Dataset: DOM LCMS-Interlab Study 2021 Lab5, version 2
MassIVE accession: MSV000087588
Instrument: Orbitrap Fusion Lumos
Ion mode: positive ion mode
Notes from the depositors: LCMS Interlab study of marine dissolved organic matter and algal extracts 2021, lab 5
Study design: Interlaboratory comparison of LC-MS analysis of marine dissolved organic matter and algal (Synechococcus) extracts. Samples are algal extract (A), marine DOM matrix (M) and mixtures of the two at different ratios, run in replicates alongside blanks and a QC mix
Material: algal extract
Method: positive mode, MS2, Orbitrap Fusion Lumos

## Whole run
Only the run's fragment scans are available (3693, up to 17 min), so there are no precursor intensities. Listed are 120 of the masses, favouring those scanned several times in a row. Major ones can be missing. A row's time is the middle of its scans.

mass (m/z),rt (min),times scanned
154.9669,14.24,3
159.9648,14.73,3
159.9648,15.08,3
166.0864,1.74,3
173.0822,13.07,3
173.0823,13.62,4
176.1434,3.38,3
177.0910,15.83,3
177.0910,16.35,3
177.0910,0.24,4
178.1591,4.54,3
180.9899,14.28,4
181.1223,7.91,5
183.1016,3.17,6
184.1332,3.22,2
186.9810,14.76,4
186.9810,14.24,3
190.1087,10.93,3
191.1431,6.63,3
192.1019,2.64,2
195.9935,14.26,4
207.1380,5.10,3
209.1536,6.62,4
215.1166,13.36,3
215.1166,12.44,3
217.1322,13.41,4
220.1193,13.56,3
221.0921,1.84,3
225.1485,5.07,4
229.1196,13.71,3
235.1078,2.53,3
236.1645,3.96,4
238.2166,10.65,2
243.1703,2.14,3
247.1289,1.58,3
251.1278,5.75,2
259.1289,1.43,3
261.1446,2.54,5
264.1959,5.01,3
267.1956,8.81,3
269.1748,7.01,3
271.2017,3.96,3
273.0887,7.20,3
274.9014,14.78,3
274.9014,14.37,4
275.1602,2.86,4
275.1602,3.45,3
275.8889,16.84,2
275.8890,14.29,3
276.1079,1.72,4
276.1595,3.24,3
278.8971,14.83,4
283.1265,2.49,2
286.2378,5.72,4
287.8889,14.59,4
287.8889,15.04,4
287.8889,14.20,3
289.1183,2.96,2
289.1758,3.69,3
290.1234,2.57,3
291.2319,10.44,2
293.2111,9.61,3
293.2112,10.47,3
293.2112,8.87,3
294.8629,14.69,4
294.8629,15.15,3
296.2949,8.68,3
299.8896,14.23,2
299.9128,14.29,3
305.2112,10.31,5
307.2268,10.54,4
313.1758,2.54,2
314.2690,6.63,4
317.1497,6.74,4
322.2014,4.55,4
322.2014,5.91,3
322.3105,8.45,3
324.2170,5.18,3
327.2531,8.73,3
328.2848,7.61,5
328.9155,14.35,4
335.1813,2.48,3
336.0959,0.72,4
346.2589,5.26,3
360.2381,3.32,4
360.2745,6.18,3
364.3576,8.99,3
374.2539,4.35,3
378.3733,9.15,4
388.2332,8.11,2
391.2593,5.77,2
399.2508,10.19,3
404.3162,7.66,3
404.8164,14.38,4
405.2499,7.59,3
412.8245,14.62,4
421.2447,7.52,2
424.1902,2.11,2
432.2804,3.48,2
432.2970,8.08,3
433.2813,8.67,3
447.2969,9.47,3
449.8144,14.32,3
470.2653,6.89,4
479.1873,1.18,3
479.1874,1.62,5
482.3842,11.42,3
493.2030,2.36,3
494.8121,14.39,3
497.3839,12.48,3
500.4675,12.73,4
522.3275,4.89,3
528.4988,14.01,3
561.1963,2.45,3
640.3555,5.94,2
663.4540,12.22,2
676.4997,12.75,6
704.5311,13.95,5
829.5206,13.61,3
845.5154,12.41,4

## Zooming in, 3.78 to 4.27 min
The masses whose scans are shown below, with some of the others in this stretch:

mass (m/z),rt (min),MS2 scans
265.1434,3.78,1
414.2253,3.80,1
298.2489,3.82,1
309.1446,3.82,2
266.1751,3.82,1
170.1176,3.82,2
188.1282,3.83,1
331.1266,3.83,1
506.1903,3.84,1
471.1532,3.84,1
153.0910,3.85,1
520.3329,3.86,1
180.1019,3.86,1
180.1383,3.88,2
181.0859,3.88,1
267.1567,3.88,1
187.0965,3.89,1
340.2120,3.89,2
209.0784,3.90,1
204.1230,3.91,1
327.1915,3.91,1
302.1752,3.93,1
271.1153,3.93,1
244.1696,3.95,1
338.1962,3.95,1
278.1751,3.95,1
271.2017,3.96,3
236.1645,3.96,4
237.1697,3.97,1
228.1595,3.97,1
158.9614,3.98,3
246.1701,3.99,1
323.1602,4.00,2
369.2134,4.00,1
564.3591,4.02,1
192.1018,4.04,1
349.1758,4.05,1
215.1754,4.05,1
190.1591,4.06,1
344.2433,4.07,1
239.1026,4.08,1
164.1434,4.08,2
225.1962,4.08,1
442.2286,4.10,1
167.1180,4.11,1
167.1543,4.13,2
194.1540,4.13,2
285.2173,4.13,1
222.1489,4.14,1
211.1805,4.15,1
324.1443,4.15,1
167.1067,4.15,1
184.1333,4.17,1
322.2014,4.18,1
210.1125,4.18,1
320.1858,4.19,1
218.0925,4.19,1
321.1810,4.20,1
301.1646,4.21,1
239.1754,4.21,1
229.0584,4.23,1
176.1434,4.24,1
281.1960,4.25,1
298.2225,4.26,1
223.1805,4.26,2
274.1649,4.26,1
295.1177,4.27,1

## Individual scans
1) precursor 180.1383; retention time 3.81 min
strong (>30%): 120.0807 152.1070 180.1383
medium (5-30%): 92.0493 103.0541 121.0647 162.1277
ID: Assigned ions: 152.1070 C9H14NO+, 120.0807 C8H10N+. The ion is C11H18NO+.

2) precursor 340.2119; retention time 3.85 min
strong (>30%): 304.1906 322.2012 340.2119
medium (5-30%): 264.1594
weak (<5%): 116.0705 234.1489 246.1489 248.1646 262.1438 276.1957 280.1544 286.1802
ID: Fragments: 322.2012 C18H28NO4+, 304.1906 C18H26NO3+, 286.1802 C18H24NO2+, 276.1957 C17H26NO2+, 264.1594 C15H22NO3+, 248.1646 C15H22NO2+. C18H30NO5+; most likely C18H29NO5 as [M+H]+. No structure assigned.

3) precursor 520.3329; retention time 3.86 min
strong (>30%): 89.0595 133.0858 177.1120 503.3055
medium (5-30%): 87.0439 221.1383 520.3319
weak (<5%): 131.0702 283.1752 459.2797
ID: Losses: H3N (ammonia) to 503.3055. Formula C22H46O12, ion [M+NH4]+. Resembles undecaethylene glycol (O(CCO)CCOCCOCCOCCOCCOCCOCCOCCOCCOCCO) but not peak for peak; possibly an isomer. (Organic oxygen compounds / Organooxygen compounds)

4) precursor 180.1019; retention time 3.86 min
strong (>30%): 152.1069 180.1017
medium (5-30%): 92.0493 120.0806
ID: Peaks explained: 152.1069 C9H14NO+, 92.0493 C6H6N+. [M+H]+, C10H13NO2, c1cc(CCCC)cnc1C(=O)O, fusaric acid [level 2]

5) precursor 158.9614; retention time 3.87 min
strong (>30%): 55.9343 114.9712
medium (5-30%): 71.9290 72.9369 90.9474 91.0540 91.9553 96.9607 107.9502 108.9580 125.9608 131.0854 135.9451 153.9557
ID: Reads as salt cluster ion.

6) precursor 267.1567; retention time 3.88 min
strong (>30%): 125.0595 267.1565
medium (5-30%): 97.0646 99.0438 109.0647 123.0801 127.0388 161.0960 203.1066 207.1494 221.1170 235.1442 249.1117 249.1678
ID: Small ions: 99.0438 C5H7O2+, 97.0646 C6H9O+.

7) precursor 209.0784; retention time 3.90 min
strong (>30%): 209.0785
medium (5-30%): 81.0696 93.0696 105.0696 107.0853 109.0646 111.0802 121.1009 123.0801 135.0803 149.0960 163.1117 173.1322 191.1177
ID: C9H14NaO4+; most likely C9H14O4 as [M+Na]+. No structure assigned. Another ion of the same compound would help confirm this.

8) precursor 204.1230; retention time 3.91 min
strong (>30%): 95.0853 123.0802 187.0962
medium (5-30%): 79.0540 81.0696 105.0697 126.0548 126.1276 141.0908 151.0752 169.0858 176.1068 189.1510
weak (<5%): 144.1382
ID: Elutes with scan 7, and the two masses fit one molecule, C9H14O4, as [M+Na]+ there and [M+NH4]+ here. That would make the ion C9H18NO4+.

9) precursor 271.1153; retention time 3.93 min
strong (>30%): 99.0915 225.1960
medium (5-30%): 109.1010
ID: Small ions: 109.1010 C8H13+, 99.0915 C5H11N2+.

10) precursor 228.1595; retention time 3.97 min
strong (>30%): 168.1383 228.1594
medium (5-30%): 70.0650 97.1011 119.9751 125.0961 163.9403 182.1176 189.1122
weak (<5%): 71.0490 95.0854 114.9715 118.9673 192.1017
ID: Neutral losses: C2H6O to 182.1176, C2H4O2 to 168.1383. Fragments: 168.1383 C10H18NO+, 125.0961 C8H13O+, 70.0650 C4H8N+. Tentative composition C12H22NO3+.

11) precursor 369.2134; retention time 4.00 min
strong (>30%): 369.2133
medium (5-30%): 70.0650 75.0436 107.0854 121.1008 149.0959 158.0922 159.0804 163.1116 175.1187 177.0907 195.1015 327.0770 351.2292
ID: Small ions: 163.1116 C11H15O+, 158.0922 C6H12N3O2+, 149.0959 C10H13O+, 107.0854 C8H11+, 70.0650 C4H8N+.

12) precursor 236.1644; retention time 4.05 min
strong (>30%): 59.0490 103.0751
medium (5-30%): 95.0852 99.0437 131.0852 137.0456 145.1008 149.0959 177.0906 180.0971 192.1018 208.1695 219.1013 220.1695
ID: Neutral losses: CO to 208.1695. C14H22NO2+; most likely C14H21NO2 as [M+H]+. No structure assigned. A better scan would help confirm this.

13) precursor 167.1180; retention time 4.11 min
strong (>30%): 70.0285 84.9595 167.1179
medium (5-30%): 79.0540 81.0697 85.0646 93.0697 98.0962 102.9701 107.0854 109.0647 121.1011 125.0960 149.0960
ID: Fragment formulas: 109.0647 C7H9O+, 98.0962 C6H12N+, 70.0285 C3H4NO+. C9H15N2O+; most likely C9H14N2O as [M+H]+. No structure assigned.

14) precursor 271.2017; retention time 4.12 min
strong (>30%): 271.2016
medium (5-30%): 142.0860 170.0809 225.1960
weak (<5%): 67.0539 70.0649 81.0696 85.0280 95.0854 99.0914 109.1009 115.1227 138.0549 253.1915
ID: Assigned product ions: 225.1960 C13H25N2O+, 170.0809 C8H12NO3+, 142.0860 C7H12NO2+, 115.1227 C6H15N2+, 109.1009 C8H13+, 99.0914 C5H11N2+. C14H27N2O3+; most likely C14H26N2O3 as [M+H]+. No structure assigned.

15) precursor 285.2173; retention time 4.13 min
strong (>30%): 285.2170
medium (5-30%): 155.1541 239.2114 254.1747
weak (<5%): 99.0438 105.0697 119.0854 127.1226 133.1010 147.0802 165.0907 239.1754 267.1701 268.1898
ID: Fragment formulas: 254.1747 C14H24NO3+, 239.2114 C14H27N2O+, 155.1541 C9H19N2+. The ion is C15H29N2O3+.

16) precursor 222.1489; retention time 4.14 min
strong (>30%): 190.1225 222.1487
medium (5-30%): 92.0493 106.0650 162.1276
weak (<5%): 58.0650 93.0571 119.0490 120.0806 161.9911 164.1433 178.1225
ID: The ion is C13H20NO2+.

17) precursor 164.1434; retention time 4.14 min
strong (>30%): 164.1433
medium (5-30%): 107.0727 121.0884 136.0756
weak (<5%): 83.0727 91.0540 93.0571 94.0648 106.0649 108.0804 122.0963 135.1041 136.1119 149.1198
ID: Fragment formulas: 136.1119 C9H14N+, 122.0963 C8H12N+, 108.0804 C7H10N+, 106.0649 C7H8N+, 94.0648 C6H8N+, 91.0540 C7H7+. C11H18N+; most likely C11H17N as [M+H]+. No structure assigned. Likely class: Pyridines and derivatives.
Chance of each structure for C11H17N [M+H]+:
  0.45 2-butyl-5-ethylpyridine, CCCCc1ccc(CC)cn1
  0.04 CCCCc1cncc(CC)c1 (in silico)
  0.51 not listed

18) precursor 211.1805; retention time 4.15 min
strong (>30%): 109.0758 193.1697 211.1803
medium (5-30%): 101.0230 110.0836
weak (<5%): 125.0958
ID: Assigned product ions: 193.1697 C12H21N2+, 125.0958 C8H13O+, 109.0758 C6H9N2+. C12H23N2O+; most likely C12H22N2O as [M+H]+. No structure assigned.

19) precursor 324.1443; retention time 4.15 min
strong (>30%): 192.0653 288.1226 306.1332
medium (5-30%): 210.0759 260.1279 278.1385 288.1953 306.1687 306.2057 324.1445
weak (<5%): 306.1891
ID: Assigned ions: 306.1332 C16H20NO5+, 288.1226 C16H18NO4+, 210.0759 C10H12NO4+, 192.0653 C10H10NO3+. The ion is C16H22NO6+.

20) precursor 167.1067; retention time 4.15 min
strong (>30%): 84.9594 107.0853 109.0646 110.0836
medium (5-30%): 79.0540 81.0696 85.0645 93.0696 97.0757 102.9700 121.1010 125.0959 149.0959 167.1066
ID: Neutral losses: H2O to 149.0959, C2H2O to 125.0959, CH2O2 to 121.1010, C2H4O2 to 107.0853. Assigned ions: 149.0959 C10H13O+, 109.0646 C7H9O+, 107.0853 C8H11+, 85.0645 C5H9O+, 81.0696 C6H9+, 79.0540 C6H7+. C10H15O2+; most likely C10H14O2 as [M+H]+. No structure assigned.

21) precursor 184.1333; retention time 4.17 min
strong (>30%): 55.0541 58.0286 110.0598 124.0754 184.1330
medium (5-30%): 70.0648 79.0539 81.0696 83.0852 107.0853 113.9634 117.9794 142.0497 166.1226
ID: Assigned product ions: 124.0754 C7H10NO+, 110.0598 C6H8NO+, 83.0852 C6H11+, 81.0696 C6H9+, 58.0286 C2H4NO+, 55.0541 C4H7+. The ion is C10H18NO2+.

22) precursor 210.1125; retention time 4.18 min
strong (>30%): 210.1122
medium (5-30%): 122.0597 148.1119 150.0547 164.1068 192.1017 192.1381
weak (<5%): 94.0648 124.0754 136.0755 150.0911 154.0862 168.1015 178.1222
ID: Neutral losses: H2O to 192.1017, C2H2O to 168.1015, CH2O2 to 164.1068, C2H4O2 to 150.0911. C11H16NO3+; most likely C11H15NO3 as [M+H]+. No structure assigned.

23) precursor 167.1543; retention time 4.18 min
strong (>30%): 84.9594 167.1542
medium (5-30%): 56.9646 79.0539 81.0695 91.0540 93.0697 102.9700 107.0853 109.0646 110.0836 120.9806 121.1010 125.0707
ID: Tentative composition C10H19N2+. This spectrum alone may not be enough to confirm it.

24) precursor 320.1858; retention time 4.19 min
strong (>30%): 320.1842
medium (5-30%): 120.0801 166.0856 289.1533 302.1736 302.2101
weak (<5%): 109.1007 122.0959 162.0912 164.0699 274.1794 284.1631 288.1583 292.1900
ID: Fragments: 302.1736 C18H24NO3+, 120.0801 C8H10N+. The ion is C18H26NO4+.

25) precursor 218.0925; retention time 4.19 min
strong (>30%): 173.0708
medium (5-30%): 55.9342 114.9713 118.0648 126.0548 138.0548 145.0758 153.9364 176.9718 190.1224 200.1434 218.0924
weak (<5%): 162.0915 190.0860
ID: Neutral losses: CH3NO to 173.0708. Small ions: 145.0758 C9H9N2+, 138.0548 C7H8NO2+, 126.0548 C6H8NO2+, 118.0648 C8H8N+. Ranked ion formulas (unconfirmed): C11H12N3O2+, score 0.45.

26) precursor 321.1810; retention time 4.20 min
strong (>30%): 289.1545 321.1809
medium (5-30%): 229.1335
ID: Assigned ions: 289.1545 C16H21N2O3+, 229.1335 C14H17N2O+. Tentative composition C17H25N2O4+.

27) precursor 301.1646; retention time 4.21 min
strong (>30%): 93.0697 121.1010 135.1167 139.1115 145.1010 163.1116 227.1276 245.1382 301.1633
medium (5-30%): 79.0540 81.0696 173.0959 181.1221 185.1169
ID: Peaks explained: 245.1382 C12H21O5+, 163.1116 C11H15O+, 145.1010 C11H13+, 139.1115 C9H15O+, 135.1167 C10H15+, 121.1010 C9H13+. The ion is C15H25O6+.

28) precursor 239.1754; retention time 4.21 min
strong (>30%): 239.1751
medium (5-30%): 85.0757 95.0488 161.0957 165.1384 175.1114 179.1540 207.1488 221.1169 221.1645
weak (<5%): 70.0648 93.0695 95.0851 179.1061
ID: Peaks explained: 221.1645 C13H21N2O+, 207.1488 C12H19N2O+, 165.1384 C10H17N2+, 85.0757 C4H9N2+. The ion is C13H23N2O2+.

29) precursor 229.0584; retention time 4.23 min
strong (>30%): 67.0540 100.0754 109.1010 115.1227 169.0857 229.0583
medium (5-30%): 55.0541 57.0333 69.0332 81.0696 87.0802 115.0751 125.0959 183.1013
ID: The ion is C10H10N2NaO3+. Another ion of the same compound would help confirm this. Much of the strong signal is not assigned to this ion.

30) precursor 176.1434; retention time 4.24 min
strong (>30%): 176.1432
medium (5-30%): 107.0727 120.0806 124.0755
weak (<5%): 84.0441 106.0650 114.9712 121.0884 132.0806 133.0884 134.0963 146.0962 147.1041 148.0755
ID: Fragment formulas: 146.0962 C10H12N+, 134.0963 C9H12N+, 132.0806 C9H10N+, 120.0806 C8H10N+. The ion is C12H18N+.

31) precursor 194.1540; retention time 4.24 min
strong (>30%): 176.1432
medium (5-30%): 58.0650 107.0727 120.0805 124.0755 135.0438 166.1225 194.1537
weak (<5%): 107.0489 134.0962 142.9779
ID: Fragment formulas: 176.1432 C12H18N+, 166.1225 C10H16NO+, 124.0755 C7H10NO+, 120.0805 C8H10N+. C12H20NO+; most likely C12H19NO as [M+H]+. No structure assigned. Likely class: Pyridines and derivatives.

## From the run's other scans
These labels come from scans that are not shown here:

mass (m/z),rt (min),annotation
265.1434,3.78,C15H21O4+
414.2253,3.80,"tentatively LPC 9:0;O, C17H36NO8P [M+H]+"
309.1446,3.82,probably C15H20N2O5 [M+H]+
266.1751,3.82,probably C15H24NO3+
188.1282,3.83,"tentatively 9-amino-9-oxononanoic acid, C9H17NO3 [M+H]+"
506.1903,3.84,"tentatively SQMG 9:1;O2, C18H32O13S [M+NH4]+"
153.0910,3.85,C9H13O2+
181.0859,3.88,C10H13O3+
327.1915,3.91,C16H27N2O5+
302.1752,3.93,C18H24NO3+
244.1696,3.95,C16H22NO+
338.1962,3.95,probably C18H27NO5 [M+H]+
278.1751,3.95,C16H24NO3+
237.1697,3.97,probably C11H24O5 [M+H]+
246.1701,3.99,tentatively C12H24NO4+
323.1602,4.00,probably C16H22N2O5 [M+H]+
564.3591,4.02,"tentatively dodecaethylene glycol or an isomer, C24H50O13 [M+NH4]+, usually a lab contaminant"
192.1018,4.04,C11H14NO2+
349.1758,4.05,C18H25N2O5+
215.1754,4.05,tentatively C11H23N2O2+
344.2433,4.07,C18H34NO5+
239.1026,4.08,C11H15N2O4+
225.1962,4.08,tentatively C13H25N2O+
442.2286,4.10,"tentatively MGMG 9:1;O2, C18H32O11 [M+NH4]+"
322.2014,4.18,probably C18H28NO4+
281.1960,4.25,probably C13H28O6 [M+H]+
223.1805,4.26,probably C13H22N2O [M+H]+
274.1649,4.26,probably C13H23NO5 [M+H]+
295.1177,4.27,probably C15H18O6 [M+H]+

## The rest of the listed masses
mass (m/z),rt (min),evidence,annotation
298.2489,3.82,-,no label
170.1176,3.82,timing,probably [M+H-H2O]+ of the molecule that gives 188.1282 (tentatively 9-amino-9-oxononanoic acid)
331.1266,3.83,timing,probably [M+Na]+ of the molecule that gives 309.1446 (C15H20N2O5)
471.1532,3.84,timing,probably [M+H-H2O]+ of the molecule that gives 506.1903 (tentatively SQMG 9:1;O2)
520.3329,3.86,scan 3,"tentatively undecaethylene glycol or an isomer, C22H46O12 [M+NH4]+, usually a lab contaminant"
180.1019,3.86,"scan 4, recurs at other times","putatively fusaric acid, C10H13NO2 [M+H]+ (perhaps background, or a peak's tail)"
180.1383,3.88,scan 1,C11H18NO+
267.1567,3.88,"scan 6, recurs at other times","no label (perhaps background, or a peak's tail)"
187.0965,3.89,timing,probably [M+H]+ of the molecule that gives 209.0784 (C9H14O4)
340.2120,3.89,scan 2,probably C18H29NO5 [M+H]+
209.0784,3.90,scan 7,probably C9H14O4 [M+Na]+
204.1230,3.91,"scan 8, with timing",probably [M+NH4]+ of the molecule that gives 209.0784 (C9H14O4)
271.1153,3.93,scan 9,no label
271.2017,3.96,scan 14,probably C14H26N2O3 [M+H]+
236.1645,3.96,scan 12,probably C14H21NO2 [M+H]+
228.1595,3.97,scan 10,tentatively C12H22NO3+
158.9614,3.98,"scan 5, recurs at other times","probably a salt cluster ion (perhaps background, or a peak's tail)"
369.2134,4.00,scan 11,no label
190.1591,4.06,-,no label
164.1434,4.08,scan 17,probably C11H17N [M+H]+
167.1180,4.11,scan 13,probably C9H14N2O [M+H]+
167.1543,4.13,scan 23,tentatively C10H19N2+
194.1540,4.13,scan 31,probably C12H19NO [M+H]+
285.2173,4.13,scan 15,C15H29N2O3+
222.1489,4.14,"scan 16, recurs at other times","C13H20NO2+ (perhaps background, or a peak's tail)"
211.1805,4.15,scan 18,probably C12H22N2O [M+H]+
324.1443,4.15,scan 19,C16H22NO6+
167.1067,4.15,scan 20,probably C10H14O2 [M+H]+
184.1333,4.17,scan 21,C10H18NO2+
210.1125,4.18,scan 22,probably C11H15NO3 [M+H]+
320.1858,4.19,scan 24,C18H26NO4+
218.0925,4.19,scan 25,no label
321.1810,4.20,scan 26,tentatively C17H25N2O4+
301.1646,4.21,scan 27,C15H25O6+
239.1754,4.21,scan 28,C13H23N2O2+
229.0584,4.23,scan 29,probably C10H10N2NaO3+ (the spectrum may be mixed)
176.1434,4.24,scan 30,C12H18N+
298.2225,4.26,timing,probably [M+NH4]+ of the molecule that gives 281.1960 (C13H28O6)

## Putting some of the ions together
- At 3.82 min, 2 masses probably come from one molecule, C15H20N2O5: 309.1446 [M+H]+ and 331.1266 [M+Na]+.
- At 3.83 min, 2 masses probably come from one molecule, tentatively 9-amino-9-oxononanoic acid (C9H17NO3): 188.1282 [M+H]+ and 170.1176 [M+H-H2O]+.
- At 3.84 min, 2 masses probably come from one molecule, tentatively SQMG 9:1;O2 (C18H32O13S): 506.1903 [M+NH4]+ and 471.1532 [M+H-H2O]+.
- At 3.90 min, 3 masses probably come from one molecule, C9H14O4: 209.0784 [M+Na]+, 187.0965 [M+H]+ and 204.1230 [M+NH4]+.
- At 4.25 min, 2 masses probably come from one molecule, C13H28O6: 281.1960 [M+H]+ and 298.2225 [M+NH4]+.